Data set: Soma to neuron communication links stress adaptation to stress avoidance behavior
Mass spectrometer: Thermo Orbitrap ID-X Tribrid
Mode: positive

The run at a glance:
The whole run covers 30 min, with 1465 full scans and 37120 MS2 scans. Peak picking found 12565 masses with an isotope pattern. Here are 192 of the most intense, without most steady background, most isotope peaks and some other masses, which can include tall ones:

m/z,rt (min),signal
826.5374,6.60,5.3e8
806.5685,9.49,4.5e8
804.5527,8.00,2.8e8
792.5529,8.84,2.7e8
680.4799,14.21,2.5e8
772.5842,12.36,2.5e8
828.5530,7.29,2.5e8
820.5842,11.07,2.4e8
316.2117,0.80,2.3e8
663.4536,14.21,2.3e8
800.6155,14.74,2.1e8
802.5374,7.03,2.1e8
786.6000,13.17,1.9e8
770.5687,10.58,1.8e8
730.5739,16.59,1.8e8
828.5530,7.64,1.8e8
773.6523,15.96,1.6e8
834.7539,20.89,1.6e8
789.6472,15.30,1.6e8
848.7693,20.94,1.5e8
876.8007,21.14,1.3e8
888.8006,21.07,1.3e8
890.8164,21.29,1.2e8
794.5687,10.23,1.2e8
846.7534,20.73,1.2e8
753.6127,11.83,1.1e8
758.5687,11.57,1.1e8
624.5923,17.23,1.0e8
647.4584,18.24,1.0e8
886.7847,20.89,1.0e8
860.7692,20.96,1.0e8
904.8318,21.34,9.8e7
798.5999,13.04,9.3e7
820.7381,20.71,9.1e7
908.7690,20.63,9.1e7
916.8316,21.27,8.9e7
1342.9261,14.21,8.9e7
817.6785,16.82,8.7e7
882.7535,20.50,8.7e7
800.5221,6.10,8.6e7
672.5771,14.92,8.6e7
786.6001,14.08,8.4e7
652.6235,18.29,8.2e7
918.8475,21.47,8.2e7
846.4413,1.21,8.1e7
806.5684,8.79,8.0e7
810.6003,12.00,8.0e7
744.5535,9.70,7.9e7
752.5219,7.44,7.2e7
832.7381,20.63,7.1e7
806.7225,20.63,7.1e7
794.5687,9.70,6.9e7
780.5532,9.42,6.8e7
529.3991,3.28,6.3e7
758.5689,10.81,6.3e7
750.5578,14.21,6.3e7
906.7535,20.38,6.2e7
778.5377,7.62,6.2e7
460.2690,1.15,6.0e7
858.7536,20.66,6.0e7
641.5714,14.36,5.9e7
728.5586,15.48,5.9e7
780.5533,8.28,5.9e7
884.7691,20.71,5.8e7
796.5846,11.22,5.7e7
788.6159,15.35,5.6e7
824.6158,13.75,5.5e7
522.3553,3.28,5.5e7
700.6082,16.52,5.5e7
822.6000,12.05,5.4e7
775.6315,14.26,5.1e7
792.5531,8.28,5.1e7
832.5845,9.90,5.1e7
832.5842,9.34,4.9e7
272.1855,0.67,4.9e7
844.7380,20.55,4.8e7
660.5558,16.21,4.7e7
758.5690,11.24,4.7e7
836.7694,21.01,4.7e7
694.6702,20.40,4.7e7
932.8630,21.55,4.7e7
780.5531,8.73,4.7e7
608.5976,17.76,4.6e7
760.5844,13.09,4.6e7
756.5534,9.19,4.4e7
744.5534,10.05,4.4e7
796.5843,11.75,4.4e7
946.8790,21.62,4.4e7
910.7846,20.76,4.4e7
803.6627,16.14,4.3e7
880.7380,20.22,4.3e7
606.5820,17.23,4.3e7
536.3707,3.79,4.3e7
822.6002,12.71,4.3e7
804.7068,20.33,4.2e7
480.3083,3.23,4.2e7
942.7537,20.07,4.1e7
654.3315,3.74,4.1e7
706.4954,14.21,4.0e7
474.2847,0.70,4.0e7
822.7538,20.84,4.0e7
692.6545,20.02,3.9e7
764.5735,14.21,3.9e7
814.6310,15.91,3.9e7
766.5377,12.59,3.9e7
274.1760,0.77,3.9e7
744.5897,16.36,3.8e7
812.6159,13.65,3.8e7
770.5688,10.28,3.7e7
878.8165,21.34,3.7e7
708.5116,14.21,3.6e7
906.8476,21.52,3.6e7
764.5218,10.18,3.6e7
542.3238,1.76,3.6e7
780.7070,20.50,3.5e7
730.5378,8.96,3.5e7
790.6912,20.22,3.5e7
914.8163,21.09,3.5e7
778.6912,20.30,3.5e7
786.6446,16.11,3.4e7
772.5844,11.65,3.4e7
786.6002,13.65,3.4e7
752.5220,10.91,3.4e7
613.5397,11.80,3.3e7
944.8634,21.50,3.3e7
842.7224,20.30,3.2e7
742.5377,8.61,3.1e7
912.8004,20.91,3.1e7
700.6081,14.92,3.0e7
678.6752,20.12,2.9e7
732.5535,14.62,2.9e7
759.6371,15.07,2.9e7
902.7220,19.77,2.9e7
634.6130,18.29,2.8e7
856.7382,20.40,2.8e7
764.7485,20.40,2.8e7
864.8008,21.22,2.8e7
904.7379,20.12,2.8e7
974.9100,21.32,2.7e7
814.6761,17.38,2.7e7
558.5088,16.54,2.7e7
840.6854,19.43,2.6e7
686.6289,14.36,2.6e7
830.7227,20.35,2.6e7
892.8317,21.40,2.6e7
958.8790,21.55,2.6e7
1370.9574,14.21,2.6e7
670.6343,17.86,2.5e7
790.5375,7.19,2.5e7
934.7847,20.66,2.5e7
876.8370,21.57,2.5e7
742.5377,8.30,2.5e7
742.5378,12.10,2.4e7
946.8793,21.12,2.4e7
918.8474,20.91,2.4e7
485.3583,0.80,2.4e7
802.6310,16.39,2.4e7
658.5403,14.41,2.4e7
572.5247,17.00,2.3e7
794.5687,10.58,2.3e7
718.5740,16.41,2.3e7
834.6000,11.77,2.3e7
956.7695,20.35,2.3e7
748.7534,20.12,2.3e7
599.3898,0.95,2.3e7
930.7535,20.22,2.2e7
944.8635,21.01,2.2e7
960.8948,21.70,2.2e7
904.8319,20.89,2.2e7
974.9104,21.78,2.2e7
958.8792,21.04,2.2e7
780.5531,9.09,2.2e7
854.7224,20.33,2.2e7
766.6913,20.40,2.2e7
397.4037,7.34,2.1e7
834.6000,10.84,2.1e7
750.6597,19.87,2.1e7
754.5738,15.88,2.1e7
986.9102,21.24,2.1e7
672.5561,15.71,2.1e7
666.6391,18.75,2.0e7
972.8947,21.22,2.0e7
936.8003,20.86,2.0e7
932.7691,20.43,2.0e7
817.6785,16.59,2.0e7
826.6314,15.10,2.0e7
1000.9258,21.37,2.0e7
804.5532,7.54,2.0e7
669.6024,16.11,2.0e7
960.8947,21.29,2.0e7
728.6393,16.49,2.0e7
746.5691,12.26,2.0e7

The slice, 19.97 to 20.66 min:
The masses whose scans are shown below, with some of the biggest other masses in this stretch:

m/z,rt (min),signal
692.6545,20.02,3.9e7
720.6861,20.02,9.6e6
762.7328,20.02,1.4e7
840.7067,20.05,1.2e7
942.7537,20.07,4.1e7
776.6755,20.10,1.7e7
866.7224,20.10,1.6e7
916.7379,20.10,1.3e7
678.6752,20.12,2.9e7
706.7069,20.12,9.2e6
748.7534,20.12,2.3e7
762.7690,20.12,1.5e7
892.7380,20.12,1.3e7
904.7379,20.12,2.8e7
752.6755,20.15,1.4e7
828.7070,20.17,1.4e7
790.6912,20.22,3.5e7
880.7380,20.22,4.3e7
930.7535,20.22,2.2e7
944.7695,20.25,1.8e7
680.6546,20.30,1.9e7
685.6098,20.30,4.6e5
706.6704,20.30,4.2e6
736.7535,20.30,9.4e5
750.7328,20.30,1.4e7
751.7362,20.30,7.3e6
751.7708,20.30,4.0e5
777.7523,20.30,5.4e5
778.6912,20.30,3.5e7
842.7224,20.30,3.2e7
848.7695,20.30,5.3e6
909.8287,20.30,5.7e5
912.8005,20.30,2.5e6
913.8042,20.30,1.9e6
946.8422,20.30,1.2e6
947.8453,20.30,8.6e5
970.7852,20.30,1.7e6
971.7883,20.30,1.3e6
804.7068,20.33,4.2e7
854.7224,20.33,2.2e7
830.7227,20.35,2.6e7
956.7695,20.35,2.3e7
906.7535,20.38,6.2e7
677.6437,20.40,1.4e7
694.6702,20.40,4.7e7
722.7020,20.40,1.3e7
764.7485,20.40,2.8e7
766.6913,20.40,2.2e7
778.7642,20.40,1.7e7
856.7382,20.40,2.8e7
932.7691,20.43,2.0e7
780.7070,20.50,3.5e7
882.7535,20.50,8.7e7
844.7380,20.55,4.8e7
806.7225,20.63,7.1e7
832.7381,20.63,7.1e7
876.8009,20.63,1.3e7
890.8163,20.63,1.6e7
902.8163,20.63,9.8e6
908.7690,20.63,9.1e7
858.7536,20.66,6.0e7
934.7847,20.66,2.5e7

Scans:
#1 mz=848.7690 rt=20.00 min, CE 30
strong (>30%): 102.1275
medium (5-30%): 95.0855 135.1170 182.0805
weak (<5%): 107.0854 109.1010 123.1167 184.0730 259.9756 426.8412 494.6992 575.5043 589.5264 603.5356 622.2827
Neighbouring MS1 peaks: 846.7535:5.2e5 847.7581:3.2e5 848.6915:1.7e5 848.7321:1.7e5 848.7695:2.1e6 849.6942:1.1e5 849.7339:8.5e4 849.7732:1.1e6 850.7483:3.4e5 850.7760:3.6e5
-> Composition C53H102NO6+; not identified further. Confidence 0.92.
Annotated peaks:
  95.0855 C7H11+
  109.1010 C8H13+
  135.1170 C10H15+
  182.0805 C9H12NO3+

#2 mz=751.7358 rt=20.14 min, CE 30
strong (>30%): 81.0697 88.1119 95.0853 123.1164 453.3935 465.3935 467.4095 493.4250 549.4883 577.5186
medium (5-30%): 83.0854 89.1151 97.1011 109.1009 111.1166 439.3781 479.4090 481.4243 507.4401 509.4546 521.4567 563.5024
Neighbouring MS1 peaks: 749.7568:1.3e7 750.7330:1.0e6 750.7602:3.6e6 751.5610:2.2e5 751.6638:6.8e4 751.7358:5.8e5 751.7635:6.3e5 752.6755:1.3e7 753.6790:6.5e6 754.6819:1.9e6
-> Ion formula probably C48H96NO4+. The selected precursor is its M+1 isotope peak. Confidence 0.72. The spectrum may be mixed.

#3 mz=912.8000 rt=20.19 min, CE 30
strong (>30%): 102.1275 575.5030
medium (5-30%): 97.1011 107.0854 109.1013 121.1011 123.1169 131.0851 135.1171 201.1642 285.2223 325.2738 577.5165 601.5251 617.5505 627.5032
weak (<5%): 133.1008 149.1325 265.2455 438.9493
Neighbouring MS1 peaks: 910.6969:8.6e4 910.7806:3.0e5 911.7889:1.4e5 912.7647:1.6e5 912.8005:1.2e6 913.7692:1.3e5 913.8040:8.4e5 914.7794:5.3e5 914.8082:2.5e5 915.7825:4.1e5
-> Ion formula probably C58H106NO6+. Confidence 0.77.
Annotated peaks:
  97.1011 C7H13+
  107.0854 C8H11+
  109.1013 C8H13+
  121.1011 C9H13+
  123.1169 C9H15+
  131.0851 C10H11+
  133.1008 C10H13+
  135.1171 C10H15+
  149.1325 C11H17+
  201.1642 C15H21+
  325.2738 C20H37O3+
  575.5030 C37H67O4+
  577.5165 C37H69O4+
  617.5505 C40H73O4+

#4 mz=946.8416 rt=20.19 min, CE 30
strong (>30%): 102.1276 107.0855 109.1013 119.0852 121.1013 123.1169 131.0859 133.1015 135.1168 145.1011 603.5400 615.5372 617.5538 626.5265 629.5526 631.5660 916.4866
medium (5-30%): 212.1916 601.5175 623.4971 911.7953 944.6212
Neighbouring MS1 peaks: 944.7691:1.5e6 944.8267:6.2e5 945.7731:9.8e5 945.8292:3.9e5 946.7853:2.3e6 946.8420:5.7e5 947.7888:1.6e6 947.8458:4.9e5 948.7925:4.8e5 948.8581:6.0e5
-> Small ions: 145.1011 C11H13+, 135.1168 C10H15+, 123.1169 C9H15+, 121.1013 C9H13+, 119.0852 C9H11+, 109.1013 C8H13+, 107.0855 C8H11+, 102.1276 C6H16N+. No formula scored well. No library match. The spectrum may be mixed.

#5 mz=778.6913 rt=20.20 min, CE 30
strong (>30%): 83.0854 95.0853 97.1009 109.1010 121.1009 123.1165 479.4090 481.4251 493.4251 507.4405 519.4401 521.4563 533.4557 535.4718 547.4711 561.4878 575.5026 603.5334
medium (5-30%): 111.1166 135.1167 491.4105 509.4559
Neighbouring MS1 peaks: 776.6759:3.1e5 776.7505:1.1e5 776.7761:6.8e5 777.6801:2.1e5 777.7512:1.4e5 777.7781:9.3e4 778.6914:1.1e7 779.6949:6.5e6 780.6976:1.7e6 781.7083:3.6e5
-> [M+NH4]+ of TG 45:2, C48H88O6 (rule-based lipid annotation).
Annotated peaks:
  83.0854 C6H11+
  95.0853 C7H11+
  97.1009 C7H13+
  109.1010 C8H13+
  111.1166 C8H15+
  121.1009 C9H13+
  123.1165 C9H15+
  135.1167 C10H15+
  479.4090 C30H55O4+
  481.4251 C30H57O4+
  493.4251 C31H57O4+
  507.4405 C32H59O4+
  509.4559 C32H61O4+
  519.4401 C33H59O4+
  521.4563 C33H61O4+
  533.4557 C34H61O4+
  535.4718 C34H63O4+
  547.4711 C35H63O4+
  561.4878 C36H65O4+
  575.5026 C37H67O4+
  603.5334 C39H71O4+ loss of C9H21NO2

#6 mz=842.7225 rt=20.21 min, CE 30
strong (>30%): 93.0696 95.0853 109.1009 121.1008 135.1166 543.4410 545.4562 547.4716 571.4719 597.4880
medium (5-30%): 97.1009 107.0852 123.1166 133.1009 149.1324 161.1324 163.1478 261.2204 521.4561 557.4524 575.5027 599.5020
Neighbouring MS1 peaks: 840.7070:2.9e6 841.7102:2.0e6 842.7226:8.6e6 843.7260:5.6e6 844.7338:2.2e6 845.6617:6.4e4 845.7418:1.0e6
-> triacylglycerol; TG 50:5; C53H92O6; [M+NH4]+.
Annotated peaks:
  93.0696 C7H9+
  95.0853 C7H11+
  97.1009 C7H13+
  107.0852 C8H11+
  109.1009 C8H13+
  121.1008 C9H13+
  123.1166 C9H15+
  133.1009 C10H13+
  135.1166 C10H15+
  149.1324 C11H17+
  161.1324 C12H17+
  163.1478 C12H19+
  261.2204 C18H29O+
  521.4561 C33H61O4+
  543.4410 C35H59O4+
  545.4562 C35H61O4+
  547.4716 C35H63O4+
  571.4719 C37H63O4+
  575.5027 C37H67O4+
  597.4880 C39H65O4+
  599.5020 C39H67O4+

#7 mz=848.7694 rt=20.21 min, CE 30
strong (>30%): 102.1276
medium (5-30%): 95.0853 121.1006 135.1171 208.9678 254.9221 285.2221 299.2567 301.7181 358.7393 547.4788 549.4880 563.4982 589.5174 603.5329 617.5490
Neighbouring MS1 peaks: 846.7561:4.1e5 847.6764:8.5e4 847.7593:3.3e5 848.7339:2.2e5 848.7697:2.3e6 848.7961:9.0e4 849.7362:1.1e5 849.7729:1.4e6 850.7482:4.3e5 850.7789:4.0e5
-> Ion formula probably C53H102NO6+. Confidence 0.89.
Annotated peaks:
  95.0853 C7H11+
  121.1006 C9H13+
  135.1171 C10H15+
  299.2567 C18H35O3+
  549.4880 C35H65O4+
  589.5174 C38H69O4+
  603.5329 C39H71O4+
  617.5490 C40H73O4+

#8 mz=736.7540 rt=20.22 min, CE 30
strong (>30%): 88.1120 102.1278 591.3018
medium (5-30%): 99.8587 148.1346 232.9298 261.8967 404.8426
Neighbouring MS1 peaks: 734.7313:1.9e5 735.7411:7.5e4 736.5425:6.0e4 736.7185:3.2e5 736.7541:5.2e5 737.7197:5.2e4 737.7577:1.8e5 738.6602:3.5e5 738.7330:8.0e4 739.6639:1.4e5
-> Small ions: 102.1278 C6H16N+, 88.1120 C5H14N+. No formula scored well. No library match.

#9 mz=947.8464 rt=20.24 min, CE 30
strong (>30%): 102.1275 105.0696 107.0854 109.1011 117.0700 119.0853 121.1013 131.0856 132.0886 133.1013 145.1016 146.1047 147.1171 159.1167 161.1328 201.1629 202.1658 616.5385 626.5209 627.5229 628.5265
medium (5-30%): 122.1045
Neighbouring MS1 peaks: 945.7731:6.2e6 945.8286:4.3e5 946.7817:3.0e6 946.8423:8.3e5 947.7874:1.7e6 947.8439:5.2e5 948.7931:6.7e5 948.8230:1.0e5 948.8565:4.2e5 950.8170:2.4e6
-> Small ions: 159.1167 C12H15+, 133.1013 C10H13+, 131.0856 C10H11+, 121.1013 C9H13+, 119.0853 C9H11+, 117.0700 C9H9+, 109.1011 C8H13+, 107.0854 C8H11+, 105.0696 C8H9+, 102.1275 C6H16N+. No formula scored well. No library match. The spectrum may be mixed.

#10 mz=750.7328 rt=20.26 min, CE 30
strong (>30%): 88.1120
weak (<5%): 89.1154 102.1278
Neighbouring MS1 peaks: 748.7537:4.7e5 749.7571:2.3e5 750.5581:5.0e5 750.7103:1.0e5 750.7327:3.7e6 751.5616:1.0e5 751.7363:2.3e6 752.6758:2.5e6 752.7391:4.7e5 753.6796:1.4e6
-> Ion formula probably C48H96NO4+. This scan alone may not settle the call. Confidence 0.84.

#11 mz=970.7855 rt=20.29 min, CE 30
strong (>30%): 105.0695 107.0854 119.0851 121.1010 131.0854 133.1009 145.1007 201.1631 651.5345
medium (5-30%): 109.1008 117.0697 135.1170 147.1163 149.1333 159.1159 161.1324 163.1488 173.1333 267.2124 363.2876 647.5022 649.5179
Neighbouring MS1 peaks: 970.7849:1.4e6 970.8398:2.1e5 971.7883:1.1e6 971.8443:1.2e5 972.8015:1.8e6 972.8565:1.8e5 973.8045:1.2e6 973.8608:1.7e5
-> [M+NH4]+ of TG 60:11, C63H100O6 (rule-based lipid annotation).
Annotated peaks:
  105.0695 C8H9+
  107.0854 C8H11+
  109.1008 C8H13+
  117.0697 C9H9+
  119.0851 C9H11+
  121.1010 C9H13+
  131.0854 C10H11+
  133.1009 C10H13+
  135.1170 C10H15+
  145.1007 C11H13+
  147.1163 C11H15+
  159.1159 C12H15+
  161.1324 C12H17+
  201.1631 C15H21+
  363.2876 C23H39O3+
  647.5022 C43H67O4+
  649.5179 C43H69O4+
  651.5345 C43H71O4+

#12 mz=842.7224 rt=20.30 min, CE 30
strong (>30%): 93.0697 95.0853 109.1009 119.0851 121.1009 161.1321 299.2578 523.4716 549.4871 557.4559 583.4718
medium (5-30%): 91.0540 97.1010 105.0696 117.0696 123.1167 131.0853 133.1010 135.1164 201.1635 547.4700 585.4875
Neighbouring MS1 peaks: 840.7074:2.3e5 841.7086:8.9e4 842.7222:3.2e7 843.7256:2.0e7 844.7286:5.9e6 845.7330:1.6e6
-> Lipid: TG 50:5 (C53H92O6, [M+NH4]+). Only the total of carbons and double bonds is known.
Annotated peaks:
  91.0540 C7H7+
  93.0697 C7H9+
  95.0853 C7H11+
  97.1010 C7H13+
  105.0696 C8H9+
  109.1009 C8H13+
  117.0696 C9H9+
  119.0851 C9H11+
  121.1009 C9H13+
  123.1167 C9H15+
  131.0853 C10H11+
  133.1010 C10H13+
  135.1164 C10H15+
  161.1321 C12H17+
  201.1635 C15H21+
  299.2578 C18H35O3+
  523.4716 C33H63O4+
  547.4700 C35H63O4+
  549.4871 C35H65O4+
  557.4559 C36H61O4+
  583.4718 C38H63O4+
  585.4875 C38H65O4+

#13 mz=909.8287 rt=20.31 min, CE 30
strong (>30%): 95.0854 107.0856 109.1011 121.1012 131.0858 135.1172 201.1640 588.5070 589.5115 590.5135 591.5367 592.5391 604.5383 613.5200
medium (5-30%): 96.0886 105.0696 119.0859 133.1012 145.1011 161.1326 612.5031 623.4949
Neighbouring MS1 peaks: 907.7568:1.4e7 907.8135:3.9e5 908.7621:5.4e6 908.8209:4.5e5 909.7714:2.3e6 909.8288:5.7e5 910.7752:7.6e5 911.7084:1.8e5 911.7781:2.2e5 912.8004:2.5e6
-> Small ions: 145.1011 C11H13+, 133.1012 C10H13+, 121.1012 C9H13+, 109.1011 C8H13+, 107.0856 C8H11+, 105.0696 C8H9+, 95.0854 C7H11+. No formula scored well. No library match. The spectrum may be mixed.

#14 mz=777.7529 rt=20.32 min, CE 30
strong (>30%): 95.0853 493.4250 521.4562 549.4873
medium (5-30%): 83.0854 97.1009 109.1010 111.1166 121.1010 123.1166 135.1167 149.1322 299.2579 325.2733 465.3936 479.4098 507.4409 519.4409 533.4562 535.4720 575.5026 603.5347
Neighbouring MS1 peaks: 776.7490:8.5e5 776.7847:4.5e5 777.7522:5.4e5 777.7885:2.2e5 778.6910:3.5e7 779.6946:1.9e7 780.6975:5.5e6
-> Small ions: 149.1322 C11H17+, 135.1167 C10H15+, 123.1166 C9H15+, 121.1010 C9H13+, 111.1166 C8H15+, 109.1010 C8H13+, 97.1009 C7H13+, 95.0853 C7H11+, 83.0854 C6H11+. No formula scored well. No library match.

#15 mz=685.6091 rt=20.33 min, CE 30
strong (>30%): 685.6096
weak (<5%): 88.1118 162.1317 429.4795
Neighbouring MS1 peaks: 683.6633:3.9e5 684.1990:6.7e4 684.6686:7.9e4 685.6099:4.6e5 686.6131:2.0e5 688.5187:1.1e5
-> Composition C43H82NaO4+; not identified further. Another ion of the same compound would help confirm this.

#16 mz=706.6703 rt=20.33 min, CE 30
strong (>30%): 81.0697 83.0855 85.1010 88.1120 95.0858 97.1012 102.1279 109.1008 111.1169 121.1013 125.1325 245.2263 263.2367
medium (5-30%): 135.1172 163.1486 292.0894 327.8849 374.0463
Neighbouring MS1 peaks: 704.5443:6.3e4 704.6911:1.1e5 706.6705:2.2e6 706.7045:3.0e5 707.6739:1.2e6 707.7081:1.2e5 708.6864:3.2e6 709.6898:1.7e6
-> The ion is best explained as C45H88NO4+.
Annotated peaks:
  81.0697 C6H9+
  83.0855 C6H11+
  85.1010 C6H13+
  95.0858 C7H11+
  97.1012 C7H13+
  109.1008 C8H13+
  111.1169 C8H15+
  121.1013 C9H13+
  125.1325 C9H17+
  135.1172 C10H15+
  163.1486 C12H19+
  245.2263 C18H29+
  263.2367 C18H31O+

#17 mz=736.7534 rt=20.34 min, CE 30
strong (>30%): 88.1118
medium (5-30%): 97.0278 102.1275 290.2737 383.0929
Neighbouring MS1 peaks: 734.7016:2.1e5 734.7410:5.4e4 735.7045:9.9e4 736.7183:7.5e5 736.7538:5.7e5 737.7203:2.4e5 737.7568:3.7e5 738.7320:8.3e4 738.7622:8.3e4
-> Small ions: 102.1275 C6H16N+, 97.0278 C5H5O2+, 88.1118 C5H14N+. Candidate ion formulas, none certain: C48H98NO3+, score 0.92. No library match. The spectrum may be mixed.

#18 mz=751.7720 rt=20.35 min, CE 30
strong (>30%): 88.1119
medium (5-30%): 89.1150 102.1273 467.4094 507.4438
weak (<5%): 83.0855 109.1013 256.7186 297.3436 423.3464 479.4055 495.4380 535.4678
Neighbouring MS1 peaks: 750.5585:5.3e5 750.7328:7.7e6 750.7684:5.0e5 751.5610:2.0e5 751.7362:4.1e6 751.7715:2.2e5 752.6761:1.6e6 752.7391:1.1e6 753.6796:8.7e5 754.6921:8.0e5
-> Small ions: 102.1273 C6H16N+, 88.1119 C5H14N+. No formula scored well. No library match. The spectrum may be mixed.

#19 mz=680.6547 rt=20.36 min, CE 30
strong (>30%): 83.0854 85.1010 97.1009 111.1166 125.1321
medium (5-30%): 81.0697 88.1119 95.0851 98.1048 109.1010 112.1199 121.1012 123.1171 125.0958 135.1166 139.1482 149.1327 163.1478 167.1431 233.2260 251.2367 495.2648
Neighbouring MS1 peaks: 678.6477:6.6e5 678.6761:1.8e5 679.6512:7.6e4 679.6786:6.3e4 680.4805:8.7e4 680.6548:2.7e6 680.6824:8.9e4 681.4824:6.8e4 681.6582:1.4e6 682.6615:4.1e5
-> C43H86NO4+; most likely C43H82O4 as [M+NH4]+. No structure assigned. Confidence 0.90.
Annotated peaks:
  81.0697 C6H9+
  83.0854 C6H11+
  85.1010 C6H13+
  95.0851 C7H11+
  97.1009 C7H13+
  109.1010 C8H13+
  111.1166 C8H15+
  121.1012 C9H13+
  123.1171 C9H15+
  125.0958 C8H13O+
  125.1321 C9H17+
  135.1166 C10H15+
  139.1482 C10H19+
  149.1327 C11H17+
  163.1478 C12H19+
  167.1431 C11H19O+
  233.2260 C17H29+
  251.2367 C17H31O+

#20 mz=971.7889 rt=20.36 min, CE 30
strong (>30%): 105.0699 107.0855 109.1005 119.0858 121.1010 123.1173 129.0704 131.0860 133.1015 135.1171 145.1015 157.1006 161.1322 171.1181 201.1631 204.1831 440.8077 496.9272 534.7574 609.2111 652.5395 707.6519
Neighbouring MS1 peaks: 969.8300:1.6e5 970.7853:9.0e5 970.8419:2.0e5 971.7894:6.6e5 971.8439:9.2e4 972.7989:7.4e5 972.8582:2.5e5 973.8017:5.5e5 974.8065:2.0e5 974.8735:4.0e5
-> Ion formula probably C63H104NO6+.

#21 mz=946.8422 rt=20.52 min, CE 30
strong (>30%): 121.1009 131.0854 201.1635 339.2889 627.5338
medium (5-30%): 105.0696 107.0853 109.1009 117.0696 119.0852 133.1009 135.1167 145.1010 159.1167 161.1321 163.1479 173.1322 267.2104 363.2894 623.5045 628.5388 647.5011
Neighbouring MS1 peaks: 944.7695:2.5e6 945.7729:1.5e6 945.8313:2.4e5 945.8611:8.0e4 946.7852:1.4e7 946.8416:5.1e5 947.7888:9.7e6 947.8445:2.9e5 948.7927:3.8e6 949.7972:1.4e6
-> Small ions: 173.1322 C13H17+, 163.1479 C12H19+, 161.1321 C12H17+, 159.1167 C12H15+, 145.1010 C11H13+, 135.1167 C10H15+, 133.1009 C10H13+, 131.0854 C10H11+, 121.1009 C9H13+, 119.0852 C9H11+, 117.0696 C9H9+, 109.1009 C8H13+, 107.0853 C8H11+, 105.0696 C8H9+. No formula scored well. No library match. The spectrum may be mixed.

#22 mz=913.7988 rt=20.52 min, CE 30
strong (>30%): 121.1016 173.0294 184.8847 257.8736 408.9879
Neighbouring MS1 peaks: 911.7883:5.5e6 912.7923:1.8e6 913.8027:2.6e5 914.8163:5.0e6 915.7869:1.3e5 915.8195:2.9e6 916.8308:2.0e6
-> Ion formula probably C57H105N2O6+. Another ion of the same compound would help confirm this.

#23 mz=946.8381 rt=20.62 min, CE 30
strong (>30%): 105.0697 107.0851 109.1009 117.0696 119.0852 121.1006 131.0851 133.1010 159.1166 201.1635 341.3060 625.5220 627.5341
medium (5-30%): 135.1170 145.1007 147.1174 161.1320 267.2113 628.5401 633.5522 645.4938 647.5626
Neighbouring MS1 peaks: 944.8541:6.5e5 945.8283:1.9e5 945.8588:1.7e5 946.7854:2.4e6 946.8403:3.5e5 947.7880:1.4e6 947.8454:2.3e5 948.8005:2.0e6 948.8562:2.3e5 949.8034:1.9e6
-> Small ions: 161.1320 C12H17+, 159.1166 C12H15+, 145.1007 C11H13+, 135.1170 C10H15+, 133.1010 C10H13+, 131.0851 C10H11+, 121.1006 C9H13+, 119.0852 C9H11+, 117.0696 C9H9+, 109.1009 C8H13+, 107.0851 C8H11+, 105.0697 C8H9+. No formula scored well. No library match. The spectrum may be mixed.

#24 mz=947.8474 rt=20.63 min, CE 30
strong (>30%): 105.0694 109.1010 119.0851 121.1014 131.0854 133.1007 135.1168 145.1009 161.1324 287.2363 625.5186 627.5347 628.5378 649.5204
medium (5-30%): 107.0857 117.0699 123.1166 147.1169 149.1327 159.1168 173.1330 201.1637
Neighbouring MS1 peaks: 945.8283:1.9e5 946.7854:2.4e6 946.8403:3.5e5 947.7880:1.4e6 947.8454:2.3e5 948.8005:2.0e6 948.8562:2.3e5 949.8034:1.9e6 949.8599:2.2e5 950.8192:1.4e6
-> Small ions: 161.1324 C12H17+, 159.1168 C12H15+, 147.1169 C11H15+, 145.1009 C11H13+, 135.1168 C10H15+, 133.1007 C10H13+, 131.0854 C10H11+, 123.1166 C9H15+, 119.0851 C9H11+, 117.0699 C9H9+, 109.1010 C8H13+, 107.0857 C8H11+, 105.0694 C8H9+. No formula scored well. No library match. The spectrum may be mixed.

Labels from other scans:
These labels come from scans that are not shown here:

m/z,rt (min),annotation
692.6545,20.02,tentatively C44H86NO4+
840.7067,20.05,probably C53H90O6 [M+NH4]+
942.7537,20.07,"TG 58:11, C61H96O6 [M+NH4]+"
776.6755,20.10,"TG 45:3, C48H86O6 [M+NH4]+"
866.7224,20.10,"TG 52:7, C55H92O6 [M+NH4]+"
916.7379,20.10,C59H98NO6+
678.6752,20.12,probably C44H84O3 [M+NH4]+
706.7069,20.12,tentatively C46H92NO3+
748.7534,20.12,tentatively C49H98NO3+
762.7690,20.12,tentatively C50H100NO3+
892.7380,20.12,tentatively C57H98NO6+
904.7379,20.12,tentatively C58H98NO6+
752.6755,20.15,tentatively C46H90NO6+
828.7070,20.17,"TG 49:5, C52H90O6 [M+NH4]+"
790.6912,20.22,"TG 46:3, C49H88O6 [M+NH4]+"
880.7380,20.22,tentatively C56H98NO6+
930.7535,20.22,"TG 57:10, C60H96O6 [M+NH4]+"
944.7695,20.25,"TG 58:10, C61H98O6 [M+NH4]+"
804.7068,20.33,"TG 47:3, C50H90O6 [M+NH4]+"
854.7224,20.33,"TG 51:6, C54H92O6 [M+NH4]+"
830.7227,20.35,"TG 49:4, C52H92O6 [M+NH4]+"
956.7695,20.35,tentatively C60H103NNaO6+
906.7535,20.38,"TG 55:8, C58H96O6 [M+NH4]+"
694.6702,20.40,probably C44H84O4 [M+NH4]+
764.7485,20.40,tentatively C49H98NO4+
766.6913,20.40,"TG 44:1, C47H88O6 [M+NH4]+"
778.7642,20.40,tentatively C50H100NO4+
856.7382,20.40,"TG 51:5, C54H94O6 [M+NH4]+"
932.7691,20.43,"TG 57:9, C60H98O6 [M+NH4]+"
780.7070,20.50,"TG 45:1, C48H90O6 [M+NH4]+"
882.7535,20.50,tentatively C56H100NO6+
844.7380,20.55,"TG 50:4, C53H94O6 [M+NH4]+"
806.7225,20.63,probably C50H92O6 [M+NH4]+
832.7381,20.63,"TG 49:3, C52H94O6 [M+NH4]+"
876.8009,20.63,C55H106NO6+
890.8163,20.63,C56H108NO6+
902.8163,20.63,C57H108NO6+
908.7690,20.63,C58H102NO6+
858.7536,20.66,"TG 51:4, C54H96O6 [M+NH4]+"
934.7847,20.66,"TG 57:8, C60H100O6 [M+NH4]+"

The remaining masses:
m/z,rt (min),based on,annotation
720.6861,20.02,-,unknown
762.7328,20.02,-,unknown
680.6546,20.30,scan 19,probably C43H82O4 [M+NH4]+
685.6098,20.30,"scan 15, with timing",probably [M+Na]+ of the molecule that gives 680.6546 (C43H82O4)
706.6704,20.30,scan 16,C45H88NO4+
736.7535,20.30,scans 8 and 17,unknown
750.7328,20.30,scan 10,tentatively C48H96NO4+
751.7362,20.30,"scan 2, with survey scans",probably an isotope peak of 750.7328
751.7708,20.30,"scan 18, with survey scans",probably an isotope peak of 750.7682
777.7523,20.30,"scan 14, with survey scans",probably an isotope peak of 776.7493
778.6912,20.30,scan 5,"TG 45:2, C48H88O6 [M+NH4]+"
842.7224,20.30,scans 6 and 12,"TG 50:5, C53H92O6 [M+NH4]+"
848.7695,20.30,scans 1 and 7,C53H102NO6+
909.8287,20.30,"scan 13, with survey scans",probably an isotope peak of 908.8225
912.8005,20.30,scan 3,tentatively C58H106NO6+
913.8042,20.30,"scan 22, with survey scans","probably an isotope peak of 912.8005, and not the ion that its scan alone suggests"
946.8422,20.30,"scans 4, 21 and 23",unknown
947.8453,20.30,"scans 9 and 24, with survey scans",probably an isotope peak of 946.8422
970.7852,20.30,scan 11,"TG 60:11, C63H100O6 [M+NH4]+"
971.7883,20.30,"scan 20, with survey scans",probably an isotope peak of 970.7852
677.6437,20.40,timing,probably [M+H]+ of the molecule that gives 694.6702 (C44H84O4)
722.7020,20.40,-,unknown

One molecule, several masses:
- At 20.30 min, 2 masses probably come from one molecule, C43H82O4: 680.6546 [M+NH4]+ and 685.6098 [M+Na]+.
- At 20.40 min, 2 masses probably come from one molecule, C44H84O4: 694.6702 [M+NH4]+ and 677.6437 [M+H]+.